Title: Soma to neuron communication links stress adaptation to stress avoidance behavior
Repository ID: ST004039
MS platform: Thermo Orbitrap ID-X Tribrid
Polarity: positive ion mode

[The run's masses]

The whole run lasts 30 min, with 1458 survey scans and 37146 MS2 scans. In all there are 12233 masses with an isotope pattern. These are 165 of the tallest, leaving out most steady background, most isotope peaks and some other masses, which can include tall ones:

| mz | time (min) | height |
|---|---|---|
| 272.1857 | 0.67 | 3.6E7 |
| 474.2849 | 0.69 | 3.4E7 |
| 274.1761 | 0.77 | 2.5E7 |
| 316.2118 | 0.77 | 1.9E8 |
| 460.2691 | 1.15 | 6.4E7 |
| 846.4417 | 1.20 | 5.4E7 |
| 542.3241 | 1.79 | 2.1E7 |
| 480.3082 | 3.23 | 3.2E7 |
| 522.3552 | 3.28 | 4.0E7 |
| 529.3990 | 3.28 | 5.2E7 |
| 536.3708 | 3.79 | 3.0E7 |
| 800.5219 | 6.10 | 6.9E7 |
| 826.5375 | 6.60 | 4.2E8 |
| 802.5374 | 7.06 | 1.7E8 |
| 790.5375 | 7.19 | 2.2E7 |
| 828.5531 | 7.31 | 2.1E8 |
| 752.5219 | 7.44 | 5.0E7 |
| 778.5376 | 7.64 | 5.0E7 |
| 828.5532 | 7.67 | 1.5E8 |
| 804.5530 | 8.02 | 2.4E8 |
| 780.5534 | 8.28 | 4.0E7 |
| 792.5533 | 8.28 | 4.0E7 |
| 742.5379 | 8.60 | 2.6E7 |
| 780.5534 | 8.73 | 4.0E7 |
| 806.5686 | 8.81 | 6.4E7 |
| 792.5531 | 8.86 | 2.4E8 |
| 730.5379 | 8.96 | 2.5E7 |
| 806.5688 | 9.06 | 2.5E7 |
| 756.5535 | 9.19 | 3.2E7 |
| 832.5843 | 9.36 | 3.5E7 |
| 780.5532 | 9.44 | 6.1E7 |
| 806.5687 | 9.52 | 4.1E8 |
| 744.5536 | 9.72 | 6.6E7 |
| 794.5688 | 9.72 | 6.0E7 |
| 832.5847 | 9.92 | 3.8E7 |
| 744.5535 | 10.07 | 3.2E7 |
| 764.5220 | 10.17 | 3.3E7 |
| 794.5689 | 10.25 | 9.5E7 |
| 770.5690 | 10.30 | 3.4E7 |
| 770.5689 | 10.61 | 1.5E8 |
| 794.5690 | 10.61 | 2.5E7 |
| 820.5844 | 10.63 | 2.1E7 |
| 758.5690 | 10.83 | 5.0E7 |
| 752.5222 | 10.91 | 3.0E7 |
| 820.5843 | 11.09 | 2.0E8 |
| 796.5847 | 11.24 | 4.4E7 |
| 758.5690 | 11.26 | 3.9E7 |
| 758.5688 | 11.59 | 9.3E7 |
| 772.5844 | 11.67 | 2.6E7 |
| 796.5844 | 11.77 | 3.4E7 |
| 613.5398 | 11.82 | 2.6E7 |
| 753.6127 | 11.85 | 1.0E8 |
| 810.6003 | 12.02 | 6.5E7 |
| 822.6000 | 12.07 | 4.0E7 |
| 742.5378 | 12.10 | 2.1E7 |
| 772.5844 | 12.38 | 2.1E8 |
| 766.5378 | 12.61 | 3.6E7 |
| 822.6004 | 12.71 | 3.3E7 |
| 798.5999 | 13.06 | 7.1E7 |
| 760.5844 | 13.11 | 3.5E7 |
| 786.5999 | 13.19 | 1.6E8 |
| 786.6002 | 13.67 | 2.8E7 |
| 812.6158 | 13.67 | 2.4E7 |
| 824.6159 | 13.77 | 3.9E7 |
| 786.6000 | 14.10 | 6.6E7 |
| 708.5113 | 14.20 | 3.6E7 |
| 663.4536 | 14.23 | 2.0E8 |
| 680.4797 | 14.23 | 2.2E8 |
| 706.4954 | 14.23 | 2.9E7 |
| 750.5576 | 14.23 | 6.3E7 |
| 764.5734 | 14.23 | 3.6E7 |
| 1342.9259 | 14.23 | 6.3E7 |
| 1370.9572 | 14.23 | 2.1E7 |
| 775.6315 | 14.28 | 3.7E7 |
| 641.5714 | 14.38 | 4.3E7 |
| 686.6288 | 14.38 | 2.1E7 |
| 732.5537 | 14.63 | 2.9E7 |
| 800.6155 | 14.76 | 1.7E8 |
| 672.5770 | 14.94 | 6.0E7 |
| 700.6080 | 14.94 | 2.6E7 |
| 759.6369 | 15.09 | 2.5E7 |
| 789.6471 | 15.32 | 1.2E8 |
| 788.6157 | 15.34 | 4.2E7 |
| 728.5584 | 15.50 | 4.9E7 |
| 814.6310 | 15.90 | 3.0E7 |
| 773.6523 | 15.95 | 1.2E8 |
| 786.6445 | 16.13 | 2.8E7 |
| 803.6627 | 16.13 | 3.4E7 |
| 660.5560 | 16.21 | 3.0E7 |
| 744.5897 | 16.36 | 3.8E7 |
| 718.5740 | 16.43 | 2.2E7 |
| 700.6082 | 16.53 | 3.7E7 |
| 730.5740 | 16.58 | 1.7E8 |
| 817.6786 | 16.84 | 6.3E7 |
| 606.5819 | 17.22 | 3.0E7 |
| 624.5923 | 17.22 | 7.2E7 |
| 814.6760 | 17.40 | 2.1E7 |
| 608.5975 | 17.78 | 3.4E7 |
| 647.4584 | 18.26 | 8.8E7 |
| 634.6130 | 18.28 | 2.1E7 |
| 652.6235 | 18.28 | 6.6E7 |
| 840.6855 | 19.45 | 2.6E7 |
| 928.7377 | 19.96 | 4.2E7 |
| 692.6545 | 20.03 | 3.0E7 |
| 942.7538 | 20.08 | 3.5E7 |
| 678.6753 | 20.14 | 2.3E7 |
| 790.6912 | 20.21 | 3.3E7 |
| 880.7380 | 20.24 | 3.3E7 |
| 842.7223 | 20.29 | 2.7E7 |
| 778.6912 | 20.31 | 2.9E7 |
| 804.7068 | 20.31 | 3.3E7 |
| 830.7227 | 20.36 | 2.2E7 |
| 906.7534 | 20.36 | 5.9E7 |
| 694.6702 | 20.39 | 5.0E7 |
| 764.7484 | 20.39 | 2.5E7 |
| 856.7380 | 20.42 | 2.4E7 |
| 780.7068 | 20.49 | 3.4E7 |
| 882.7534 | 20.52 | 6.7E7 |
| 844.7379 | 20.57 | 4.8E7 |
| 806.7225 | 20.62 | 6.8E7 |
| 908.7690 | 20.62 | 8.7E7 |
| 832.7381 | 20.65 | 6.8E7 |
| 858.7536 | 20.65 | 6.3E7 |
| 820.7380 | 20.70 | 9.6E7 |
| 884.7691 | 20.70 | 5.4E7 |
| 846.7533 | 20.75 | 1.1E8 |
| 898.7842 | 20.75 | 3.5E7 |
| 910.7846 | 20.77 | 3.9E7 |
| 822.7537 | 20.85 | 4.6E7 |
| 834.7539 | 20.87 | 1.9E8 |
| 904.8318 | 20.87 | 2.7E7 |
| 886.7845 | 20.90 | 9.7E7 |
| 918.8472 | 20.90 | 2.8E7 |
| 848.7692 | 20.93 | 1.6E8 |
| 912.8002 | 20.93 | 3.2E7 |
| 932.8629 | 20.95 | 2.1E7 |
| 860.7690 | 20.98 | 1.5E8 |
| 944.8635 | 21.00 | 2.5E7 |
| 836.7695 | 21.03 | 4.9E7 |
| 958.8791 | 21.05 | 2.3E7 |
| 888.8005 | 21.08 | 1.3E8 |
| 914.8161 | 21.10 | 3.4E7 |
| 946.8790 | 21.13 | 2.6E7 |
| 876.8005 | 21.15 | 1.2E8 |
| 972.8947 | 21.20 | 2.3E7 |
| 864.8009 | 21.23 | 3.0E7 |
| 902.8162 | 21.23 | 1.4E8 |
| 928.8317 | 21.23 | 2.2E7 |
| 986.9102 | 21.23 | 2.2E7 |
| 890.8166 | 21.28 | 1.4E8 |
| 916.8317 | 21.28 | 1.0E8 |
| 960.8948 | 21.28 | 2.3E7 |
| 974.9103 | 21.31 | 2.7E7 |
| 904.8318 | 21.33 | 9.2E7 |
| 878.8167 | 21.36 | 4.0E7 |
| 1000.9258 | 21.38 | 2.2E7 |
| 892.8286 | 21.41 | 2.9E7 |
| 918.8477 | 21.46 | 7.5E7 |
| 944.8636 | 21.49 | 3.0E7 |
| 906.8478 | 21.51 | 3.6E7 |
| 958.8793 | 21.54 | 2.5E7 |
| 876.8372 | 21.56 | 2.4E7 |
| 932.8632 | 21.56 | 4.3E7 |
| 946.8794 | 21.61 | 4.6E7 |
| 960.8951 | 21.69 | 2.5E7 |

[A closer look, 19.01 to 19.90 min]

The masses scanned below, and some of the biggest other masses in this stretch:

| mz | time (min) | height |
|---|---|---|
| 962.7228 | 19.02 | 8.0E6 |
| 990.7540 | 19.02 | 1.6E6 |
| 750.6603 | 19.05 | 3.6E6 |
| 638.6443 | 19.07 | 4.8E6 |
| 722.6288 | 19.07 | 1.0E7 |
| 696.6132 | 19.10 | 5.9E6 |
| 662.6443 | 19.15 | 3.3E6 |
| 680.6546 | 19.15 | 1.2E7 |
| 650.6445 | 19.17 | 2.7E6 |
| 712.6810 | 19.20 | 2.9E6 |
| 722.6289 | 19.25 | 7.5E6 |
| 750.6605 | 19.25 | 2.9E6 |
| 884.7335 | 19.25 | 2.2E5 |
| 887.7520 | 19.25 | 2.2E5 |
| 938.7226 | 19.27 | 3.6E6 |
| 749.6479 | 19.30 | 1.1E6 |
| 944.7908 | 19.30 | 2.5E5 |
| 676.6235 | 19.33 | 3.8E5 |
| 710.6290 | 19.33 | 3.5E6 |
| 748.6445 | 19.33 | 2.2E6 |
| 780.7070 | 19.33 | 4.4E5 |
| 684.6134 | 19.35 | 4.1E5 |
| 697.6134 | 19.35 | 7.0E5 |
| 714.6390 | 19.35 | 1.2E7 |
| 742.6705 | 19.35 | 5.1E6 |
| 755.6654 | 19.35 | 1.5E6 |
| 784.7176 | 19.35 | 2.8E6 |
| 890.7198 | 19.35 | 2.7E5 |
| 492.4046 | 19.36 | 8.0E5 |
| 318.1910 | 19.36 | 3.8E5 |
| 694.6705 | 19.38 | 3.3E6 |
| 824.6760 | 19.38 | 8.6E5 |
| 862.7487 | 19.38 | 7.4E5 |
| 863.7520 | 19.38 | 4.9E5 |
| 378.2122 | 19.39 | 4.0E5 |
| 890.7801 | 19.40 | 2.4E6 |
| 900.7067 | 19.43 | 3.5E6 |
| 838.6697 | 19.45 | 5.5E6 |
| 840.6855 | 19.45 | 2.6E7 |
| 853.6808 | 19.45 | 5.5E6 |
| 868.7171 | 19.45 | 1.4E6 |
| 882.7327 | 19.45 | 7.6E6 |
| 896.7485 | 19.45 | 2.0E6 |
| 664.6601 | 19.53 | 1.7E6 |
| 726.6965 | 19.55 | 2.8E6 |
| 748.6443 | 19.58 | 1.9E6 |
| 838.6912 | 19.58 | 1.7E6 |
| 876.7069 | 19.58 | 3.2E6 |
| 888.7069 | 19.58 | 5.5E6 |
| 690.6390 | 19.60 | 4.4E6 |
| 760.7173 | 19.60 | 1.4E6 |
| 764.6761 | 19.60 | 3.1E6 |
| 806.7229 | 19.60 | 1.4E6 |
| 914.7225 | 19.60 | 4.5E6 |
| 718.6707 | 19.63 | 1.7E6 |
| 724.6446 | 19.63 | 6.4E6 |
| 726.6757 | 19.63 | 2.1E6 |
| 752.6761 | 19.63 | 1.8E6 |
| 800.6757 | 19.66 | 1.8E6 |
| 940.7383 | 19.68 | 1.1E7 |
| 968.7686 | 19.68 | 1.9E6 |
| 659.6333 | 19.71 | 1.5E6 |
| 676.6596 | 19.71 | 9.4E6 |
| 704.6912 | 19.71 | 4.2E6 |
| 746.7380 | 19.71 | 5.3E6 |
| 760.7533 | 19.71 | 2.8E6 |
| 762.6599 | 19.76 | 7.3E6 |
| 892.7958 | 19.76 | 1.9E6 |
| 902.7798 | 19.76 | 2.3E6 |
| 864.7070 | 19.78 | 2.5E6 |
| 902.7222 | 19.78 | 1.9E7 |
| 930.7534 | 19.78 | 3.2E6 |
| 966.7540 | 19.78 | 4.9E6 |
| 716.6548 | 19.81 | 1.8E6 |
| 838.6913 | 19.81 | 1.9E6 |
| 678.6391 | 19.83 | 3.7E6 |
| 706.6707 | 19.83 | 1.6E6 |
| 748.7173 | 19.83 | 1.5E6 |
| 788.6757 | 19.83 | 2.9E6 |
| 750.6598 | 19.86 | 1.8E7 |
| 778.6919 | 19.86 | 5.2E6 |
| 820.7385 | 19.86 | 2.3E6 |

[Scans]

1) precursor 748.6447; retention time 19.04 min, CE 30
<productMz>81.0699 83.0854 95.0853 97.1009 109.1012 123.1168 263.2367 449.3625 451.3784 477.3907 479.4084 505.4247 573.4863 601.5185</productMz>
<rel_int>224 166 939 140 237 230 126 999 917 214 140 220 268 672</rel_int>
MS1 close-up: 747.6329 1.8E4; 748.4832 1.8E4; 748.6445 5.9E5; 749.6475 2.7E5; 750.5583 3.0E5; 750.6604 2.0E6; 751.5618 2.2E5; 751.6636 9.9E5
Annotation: Lipid: TG 43:3 (C46H82O6, [M+NH4]+).

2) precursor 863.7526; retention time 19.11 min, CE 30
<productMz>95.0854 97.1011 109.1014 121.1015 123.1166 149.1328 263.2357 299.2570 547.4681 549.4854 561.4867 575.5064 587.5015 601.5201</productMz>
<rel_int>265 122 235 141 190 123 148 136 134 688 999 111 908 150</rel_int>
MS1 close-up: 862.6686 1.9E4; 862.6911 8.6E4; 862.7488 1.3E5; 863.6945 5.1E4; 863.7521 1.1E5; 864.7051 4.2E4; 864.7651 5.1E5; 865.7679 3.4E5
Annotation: Ion formula probably C53H100NO7+.

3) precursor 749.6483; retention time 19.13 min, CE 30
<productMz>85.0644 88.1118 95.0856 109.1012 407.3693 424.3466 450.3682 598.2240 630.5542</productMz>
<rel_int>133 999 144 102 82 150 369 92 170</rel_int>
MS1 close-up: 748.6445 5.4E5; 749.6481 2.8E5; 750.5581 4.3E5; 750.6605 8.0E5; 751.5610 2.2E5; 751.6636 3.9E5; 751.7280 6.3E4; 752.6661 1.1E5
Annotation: Ion formula probably C46H86NO6+. The selected precursor is its M+1 isotope peak.

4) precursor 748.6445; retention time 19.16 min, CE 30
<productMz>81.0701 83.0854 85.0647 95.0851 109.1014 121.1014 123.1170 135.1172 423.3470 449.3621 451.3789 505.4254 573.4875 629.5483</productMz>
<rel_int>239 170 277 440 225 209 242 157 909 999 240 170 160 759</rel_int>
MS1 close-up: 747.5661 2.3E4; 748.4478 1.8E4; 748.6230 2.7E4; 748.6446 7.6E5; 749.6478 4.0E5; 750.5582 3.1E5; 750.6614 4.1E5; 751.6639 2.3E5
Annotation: Assigned ions: 629.5483 C41H73O4+, 449.3621 C28H49O4+, 423.3470 C26H47O4+, 123.1170 C9H15+, 95.0851 C7H11+, 85.0647 C5H9O+. [M+NH4]+ of TG 43:3, C46H82O6 (rule-based lipid annotation).

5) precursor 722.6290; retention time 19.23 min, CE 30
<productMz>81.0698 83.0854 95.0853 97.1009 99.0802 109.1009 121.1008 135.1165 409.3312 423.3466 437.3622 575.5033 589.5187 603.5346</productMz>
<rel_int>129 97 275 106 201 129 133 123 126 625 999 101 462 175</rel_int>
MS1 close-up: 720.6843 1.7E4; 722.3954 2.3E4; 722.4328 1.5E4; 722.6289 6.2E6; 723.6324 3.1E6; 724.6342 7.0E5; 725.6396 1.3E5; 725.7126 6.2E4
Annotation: triacylglycerol; TG 41:2; C44H80O6; [M+NH4]+.

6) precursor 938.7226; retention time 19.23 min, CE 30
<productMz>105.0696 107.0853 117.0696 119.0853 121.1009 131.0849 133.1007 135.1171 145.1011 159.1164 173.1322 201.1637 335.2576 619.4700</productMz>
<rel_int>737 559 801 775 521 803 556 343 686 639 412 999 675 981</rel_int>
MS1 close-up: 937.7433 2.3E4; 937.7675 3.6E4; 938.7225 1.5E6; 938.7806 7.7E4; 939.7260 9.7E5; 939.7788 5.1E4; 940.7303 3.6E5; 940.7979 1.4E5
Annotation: Assigned ions: 619.4700 C41H63O4+, 201.1637 C15H21+, 131.0849 C10H11+, 119.0853 C9H11+, 117.0696 C9H9+, 105.0696 C8H9+. C61H96NO6+; most likely C61H92O6 as [M+NH4]+. No structure assigned.

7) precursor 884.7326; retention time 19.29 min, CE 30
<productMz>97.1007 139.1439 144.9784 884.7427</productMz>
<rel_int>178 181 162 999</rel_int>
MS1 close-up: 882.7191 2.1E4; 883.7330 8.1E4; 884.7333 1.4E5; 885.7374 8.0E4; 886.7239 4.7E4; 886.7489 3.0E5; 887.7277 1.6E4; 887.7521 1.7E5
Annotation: Ion formula probably C53H99NNaO7+. This ion alone may not settle the call.

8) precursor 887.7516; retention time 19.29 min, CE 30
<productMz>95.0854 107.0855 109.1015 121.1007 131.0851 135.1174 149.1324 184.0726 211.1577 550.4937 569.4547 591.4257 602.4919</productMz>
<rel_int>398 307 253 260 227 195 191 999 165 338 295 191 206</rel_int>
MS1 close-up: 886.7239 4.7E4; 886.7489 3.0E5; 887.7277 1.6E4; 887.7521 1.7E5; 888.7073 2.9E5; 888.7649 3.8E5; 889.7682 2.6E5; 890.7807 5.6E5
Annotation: Low-mass fragments fit 149.1324 C11H17+, 131.0851 C10H11+, 121.1007 C9H13+, 107.0855 C8H11+, 95.0854 C7H11+.

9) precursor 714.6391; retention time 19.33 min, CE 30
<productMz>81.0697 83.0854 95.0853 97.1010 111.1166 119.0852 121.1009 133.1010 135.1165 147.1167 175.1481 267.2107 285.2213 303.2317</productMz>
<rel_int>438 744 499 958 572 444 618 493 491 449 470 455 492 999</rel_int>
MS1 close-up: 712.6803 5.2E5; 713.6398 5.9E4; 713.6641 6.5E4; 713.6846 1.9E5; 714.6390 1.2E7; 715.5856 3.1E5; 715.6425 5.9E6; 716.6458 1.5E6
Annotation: Peaks explained: 303.2317 C20H31O2+, 97.1010 C7H13+, 83.0854 C6H11+. Ion formula probably C46H84NO4+.

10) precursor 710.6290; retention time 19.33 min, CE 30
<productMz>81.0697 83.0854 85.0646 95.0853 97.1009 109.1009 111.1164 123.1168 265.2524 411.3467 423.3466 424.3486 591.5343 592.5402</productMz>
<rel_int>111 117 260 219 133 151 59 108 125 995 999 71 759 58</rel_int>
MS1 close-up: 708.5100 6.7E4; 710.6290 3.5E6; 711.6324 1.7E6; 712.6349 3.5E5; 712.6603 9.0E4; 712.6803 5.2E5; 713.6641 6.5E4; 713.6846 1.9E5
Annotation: Assigned product ions: 423.3466 C26H47O4+, 411.3467 C25H47O4+. C43H84NO6+; most likely C43H80O6 as [M+NH4]+. No structure assigned.

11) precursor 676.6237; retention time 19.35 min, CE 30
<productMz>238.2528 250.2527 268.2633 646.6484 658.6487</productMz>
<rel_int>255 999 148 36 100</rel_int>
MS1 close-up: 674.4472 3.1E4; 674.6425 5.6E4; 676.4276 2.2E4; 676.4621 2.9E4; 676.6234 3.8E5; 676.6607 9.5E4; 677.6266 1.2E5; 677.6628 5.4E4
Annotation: Fragments: 250.2527 C17H32N+, 238.2528 C16H32N+. Ion formula C43H82NO4+; adduct and structure open.

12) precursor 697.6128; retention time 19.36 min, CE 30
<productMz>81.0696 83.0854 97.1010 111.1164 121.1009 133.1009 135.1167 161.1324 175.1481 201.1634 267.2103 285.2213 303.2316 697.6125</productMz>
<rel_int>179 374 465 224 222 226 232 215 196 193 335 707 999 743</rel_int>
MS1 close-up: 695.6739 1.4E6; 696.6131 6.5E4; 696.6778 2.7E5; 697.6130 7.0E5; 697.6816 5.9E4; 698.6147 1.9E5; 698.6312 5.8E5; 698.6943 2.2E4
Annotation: Ion formula probably C46H81O4+. This ion alone may not settle the call.

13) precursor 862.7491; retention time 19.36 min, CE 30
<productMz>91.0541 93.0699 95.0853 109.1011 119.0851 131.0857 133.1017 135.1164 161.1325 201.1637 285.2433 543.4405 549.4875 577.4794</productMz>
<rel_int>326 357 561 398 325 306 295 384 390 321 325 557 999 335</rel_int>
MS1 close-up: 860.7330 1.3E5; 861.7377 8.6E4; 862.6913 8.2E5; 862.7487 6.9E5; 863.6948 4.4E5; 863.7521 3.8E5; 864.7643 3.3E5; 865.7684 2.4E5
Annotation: Ion formula C53H100NO7+; adduct and structure open.

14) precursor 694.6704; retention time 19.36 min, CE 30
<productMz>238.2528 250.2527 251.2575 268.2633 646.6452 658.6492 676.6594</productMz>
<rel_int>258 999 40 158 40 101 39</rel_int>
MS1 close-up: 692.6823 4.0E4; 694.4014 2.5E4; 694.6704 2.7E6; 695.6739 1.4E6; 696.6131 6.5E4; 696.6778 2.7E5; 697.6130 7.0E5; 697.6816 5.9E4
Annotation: Ion formula C44H88NO4+; adduct and structure open. Likely class: Sphingolipids.

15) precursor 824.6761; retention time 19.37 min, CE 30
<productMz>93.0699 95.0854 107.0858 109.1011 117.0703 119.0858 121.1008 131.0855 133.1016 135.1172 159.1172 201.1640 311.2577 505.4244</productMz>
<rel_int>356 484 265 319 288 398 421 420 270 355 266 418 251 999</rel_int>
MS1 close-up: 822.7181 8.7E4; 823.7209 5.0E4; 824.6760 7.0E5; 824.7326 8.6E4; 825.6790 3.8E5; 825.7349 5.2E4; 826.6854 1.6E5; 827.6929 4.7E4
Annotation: Ion formula probably C52H90NO6+.

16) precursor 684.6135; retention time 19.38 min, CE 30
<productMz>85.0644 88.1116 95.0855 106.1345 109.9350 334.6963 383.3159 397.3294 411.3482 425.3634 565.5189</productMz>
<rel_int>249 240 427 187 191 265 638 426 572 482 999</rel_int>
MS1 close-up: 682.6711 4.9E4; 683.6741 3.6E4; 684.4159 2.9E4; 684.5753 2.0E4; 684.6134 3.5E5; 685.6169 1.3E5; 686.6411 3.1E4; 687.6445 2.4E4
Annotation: Assigned ions: 565.5189 C36H69O4+, 397.3294 C24H45O4+, 383.3159 C23H43O4+, 95.0855 C7H11+. Ion formula C41H82NO6+; adduct and structure open.

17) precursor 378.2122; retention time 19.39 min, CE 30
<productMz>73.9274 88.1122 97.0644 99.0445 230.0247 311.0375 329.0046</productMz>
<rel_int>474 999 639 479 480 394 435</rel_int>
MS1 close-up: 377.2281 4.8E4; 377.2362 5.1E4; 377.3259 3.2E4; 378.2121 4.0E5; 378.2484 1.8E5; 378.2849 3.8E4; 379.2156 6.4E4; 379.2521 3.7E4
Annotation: Ion formula probably C17H32NO8+. A better scan would help confirm this.

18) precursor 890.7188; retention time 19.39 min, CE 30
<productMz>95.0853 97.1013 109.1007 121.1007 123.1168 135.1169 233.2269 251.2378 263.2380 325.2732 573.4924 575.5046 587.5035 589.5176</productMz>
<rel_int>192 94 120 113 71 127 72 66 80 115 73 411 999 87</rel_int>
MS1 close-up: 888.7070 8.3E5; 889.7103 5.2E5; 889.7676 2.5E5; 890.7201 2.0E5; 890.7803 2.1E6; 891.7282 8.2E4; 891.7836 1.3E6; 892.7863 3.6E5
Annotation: Low-mass fragments fit 135.1169 C10H15+, 121.1007 C9H13+, 109.1007 C8H13+, 97.1013 C7H13+, 95.0853 C7H11+. The spectrum may be mixed.

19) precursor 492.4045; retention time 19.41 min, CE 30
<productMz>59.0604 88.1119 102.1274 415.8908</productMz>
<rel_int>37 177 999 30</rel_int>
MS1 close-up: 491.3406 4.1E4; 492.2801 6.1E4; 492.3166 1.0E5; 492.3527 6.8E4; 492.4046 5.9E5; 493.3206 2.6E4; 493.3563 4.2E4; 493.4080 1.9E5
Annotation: Ion formula probably C30H54NO4+.

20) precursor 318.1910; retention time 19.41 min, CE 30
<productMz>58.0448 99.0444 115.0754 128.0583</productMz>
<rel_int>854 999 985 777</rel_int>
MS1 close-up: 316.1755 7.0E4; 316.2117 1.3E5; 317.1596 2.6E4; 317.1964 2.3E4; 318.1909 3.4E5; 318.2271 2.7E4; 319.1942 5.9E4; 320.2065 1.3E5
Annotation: Fragments: 115.0754 C6H11O2+, 99.0444 C5H7O2+. Ion formula probably C15H28NO6+.

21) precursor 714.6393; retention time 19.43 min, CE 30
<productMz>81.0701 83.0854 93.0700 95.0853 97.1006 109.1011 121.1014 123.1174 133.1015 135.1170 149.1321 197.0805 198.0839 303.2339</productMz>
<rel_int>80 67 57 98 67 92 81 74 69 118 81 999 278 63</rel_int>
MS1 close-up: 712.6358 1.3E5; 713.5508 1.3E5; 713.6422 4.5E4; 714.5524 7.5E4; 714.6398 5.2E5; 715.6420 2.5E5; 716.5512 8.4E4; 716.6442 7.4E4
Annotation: Assigned product ions: 197.0805 C10H13O4+, 135.1170 C10H15+, 95.0853 C7H11+. Ion formula probably C46H84NO4+.

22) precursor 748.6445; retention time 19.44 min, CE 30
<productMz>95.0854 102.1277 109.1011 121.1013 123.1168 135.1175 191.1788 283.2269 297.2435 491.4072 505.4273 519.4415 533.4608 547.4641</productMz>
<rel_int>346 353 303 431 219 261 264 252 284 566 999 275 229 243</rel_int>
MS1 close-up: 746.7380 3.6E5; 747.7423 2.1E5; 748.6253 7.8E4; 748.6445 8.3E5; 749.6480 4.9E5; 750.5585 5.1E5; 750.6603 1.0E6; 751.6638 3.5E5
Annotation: Fragments: 491.4072 C31H55O4+, 121.1013 C9H13+. Ion formula C46H86NO6+; adduct and structure open.

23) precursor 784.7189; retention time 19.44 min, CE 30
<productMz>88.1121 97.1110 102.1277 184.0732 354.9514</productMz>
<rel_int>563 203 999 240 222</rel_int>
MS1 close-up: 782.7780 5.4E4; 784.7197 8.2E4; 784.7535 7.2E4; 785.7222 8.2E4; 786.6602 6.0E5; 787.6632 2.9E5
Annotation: Ion formula probably C51H94NO4+. A better scan would help confirm this.

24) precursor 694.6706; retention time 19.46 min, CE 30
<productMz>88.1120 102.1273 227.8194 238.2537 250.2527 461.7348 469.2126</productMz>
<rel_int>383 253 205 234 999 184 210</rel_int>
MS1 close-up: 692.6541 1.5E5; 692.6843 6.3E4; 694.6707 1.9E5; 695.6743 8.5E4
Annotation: Assigned ions: 250.2527 C17H32N+, 102.1273 C6H16N+, 88.1120 C5H14N+. C44H88NO4+; most likely C44H87NO4 as [M+H]+. No structure assigned. Likely class: Sphingolipids.

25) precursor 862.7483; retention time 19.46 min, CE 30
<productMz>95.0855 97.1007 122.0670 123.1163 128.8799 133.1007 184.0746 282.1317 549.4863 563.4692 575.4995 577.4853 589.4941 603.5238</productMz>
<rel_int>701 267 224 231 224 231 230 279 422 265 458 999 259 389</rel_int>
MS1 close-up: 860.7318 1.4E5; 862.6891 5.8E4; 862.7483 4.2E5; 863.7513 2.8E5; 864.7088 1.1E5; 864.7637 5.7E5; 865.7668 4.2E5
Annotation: Ion formula probably C53H100NO7+. A better scan would help confirm this.

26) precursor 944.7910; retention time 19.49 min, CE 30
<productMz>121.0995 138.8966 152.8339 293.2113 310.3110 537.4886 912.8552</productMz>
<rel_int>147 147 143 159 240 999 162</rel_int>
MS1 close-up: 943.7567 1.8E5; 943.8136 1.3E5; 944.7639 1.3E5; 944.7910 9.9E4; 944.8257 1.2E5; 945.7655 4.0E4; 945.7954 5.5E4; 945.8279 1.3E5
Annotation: Tentatively the lipid HexCer 52:4;O3 (C58H107NO9, [M+H-H2O]+). The spectrum may be mixed.

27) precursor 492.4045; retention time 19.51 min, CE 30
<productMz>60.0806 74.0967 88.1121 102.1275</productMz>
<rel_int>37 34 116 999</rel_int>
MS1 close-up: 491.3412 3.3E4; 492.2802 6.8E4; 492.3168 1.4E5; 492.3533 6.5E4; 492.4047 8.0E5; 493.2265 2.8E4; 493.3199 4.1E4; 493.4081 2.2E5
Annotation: Ion formula probably C30H54NO4+.

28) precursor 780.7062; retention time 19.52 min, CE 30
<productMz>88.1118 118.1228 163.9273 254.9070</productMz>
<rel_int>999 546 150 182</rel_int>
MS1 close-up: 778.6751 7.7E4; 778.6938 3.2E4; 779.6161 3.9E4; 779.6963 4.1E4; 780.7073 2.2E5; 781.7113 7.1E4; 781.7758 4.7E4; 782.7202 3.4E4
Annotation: Ion formula probably C48H94NO6+. A better scan would help confirm this.

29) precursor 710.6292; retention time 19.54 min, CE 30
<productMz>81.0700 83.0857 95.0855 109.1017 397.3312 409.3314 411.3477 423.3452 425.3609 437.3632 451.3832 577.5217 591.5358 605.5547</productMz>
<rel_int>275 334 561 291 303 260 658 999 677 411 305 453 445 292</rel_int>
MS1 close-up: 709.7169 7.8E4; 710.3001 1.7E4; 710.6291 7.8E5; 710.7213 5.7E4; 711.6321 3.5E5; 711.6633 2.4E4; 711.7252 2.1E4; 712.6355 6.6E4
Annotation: Ion formula C43H84NO6+; adduct and structure open. Likely class: Glycerolipids.

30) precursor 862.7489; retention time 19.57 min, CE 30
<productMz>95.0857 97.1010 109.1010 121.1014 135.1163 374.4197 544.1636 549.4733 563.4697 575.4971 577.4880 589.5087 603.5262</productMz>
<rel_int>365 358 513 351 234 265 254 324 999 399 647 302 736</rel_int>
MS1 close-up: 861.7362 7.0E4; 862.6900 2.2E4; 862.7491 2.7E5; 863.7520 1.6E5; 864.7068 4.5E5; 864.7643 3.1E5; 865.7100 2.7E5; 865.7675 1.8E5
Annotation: Ion formula probably C53H100NO7+. A better scan would help confirm this.

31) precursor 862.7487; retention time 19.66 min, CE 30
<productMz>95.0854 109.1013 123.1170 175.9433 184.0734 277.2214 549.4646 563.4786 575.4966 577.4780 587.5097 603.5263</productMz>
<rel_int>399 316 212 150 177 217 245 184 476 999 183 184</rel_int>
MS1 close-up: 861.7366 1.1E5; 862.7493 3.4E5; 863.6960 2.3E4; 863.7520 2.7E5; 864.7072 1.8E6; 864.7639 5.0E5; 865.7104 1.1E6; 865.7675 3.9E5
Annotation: Ion formula probably C53H100NO7+. A better scan would help confirm this.

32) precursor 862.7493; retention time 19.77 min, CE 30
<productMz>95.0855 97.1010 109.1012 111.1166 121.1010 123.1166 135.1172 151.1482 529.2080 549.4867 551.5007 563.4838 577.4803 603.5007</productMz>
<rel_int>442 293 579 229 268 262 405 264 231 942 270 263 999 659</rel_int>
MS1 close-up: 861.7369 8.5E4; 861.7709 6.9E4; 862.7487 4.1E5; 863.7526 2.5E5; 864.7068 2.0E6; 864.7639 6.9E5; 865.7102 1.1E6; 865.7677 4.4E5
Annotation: Assigned ions: 577.4803 C36H65O5+, 549.4867 C35H65O4+. Ion formula probably C53H100NO7+.

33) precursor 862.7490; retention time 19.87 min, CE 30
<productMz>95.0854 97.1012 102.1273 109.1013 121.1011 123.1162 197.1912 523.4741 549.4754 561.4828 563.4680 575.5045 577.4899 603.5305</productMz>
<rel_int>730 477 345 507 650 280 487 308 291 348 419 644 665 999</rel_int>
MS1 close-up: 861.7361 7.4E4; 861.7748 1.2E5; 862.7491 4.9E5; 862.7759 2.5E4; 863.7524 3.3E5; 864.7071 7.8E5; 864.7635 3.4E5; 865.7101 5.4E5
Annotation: Ion formula probably C53H100NO7+. A better scan would help confirm this.

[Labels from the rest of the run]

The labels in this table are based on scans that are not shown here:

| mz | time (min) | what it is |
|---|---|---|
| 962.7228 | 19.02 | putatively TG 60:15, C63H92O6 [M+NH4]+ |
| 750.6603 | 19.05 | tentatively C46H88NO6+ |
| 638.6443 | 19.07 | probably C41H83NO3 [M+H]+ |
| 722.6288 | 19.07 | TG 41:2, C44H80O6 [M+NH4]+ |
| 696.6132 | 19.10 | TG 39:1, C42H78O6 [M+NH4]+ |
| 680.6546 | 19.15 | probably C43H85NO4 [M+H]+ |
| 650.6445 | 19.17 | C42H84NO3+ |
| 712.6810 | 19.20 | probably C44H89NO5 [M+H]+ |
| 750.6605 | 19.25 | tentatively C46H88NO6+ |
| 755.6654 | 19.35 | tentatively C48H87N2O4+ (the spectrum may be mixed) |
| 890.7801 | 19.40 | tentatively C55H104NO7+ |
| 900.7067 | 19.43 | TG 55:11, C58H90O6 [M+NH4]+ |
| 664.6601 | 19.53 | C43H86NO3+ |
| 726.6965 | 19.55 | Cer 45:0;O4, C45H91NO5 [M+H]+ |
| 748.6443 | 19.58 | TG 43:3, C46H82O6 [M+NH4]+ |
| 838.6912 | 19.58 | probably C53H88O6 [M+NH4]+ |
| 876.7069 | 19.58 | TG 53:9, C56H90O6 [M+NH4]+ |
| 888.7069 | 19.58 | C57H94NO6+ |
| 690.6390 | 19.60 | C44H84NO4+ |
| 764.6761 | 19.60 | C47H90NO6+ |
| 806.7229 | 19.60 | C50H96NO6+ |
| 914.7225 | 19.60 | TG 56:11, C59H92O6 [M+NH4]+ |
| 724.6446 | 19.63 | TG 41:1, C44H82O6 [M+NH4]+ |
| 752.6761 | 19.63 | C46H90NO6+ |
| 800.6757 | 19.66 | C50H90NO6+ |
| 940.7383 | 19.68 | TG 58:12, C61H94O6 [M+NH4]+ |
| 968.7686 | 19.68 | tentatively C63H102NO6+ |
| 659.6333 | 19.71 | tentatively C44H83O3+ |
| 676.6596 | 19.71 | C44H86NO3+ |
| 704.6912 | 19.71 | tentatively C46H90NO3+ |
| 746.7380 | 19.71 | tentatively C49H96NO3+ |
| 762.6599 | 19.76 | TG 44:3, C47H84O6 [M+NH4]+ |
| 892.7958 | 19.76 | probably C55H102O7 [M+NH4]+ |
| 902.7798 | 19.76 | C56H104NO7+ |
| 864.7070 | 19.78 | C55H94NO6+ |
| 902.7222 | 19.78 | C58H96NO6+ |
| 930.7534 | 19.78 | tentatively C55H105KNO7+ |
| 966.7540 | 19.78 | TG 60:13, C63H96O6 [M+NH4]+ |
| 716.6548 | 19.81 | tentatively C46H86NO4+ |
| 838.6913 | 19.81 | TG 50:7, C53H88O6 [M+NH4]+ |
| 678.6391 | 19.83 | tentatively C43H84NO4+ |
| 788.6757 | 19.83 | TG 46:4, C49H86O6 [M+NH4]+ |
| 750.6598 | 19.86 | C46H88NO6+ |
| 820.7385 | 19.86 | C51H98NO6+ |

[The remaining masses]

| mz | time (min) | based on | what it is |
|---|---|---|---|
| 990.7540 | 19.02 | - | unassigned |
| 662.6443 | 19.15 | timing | probably [M+H-H2O]+ of the molecule that gives 680.6546 (C43H85NO4) |
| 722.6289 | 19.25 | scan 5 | TG 41:2, C44H80O6 [M+NH4]+ |
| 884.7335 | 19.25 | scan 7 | tentatively C53H99NNaO7+ |
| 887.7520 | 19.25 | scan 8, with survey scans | probably an isotope peak of 886.7490 |
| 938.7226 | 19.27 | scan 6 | probably C61H92O6 [M+NH4]+ |
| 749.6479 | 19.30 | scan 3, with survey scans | probably an isotope peak of 748.6445 |
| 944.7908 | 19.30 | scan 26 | tentatively HexCer 52:4;O3, C58H107NO9 [M+H-H2O]+ (the spectrum may be mixed) |
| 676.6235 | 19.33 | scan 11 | C43H82NO4+ |
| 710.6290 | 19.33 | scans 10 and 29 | probably C43H80O6 [M+NH4]+ |
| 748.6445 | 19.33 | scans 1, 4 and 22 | TG 43:3, C46H82O6 [M+NH4]+ |
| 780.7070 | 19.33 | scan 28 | tentatively C48H94NO6+ |
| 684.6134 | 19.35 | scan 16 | C41H82NO6+ |
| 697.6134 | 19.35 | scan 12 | tentatively C46H81O4+ |
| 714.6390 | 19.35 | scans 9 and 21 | tentatively C46H84NO4+ |
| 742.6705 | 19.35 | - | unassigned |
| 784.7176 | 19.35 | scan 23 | tentatively C51H94NO4+ |
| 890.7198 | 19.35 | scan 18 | unassigned |
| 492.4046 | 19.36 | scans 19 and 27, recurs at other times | tentatively C30H54NO4+ (perhaps background, or a peak's tail) |
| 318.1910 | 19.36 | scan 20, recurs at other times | tentatively C15H28NO6+ (perhaps background, or a peak's tail) |
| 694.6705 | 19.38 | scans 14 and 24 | probably C44H87NO4 [M+H]+ |
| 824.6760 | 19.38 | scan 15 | tentatively C52H90NO6+ |
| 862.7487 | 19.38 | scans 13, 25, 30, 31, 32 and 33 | C53H100NO7+ |
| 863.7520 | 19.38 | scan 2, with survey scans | probably an isotope peak of 862.7487 |
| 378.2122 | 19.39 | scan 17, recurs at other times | tentatively C17H32NO8+ (perhaps background, or a peak's tail) |
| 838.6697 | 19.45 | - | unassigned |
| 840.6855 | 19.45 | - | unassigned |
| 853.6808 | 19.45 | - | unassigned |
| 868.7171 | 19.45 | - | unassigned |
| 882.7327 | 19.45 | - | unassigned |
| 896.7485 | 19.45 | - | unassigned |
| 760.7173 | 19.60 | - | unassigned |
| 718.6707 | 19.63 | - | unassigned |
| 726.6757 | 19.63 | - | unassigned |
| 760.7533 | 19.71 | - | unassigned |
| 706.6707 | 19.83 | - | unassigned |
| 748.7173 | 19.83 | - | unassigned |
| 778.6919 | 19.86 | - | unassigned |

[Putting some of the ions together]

- At 19.15 min, 2 masses probably come from one molecule, C43H85NO4: 680.6546 [M+H]+ and 662.6443 [M+H-H2O]+.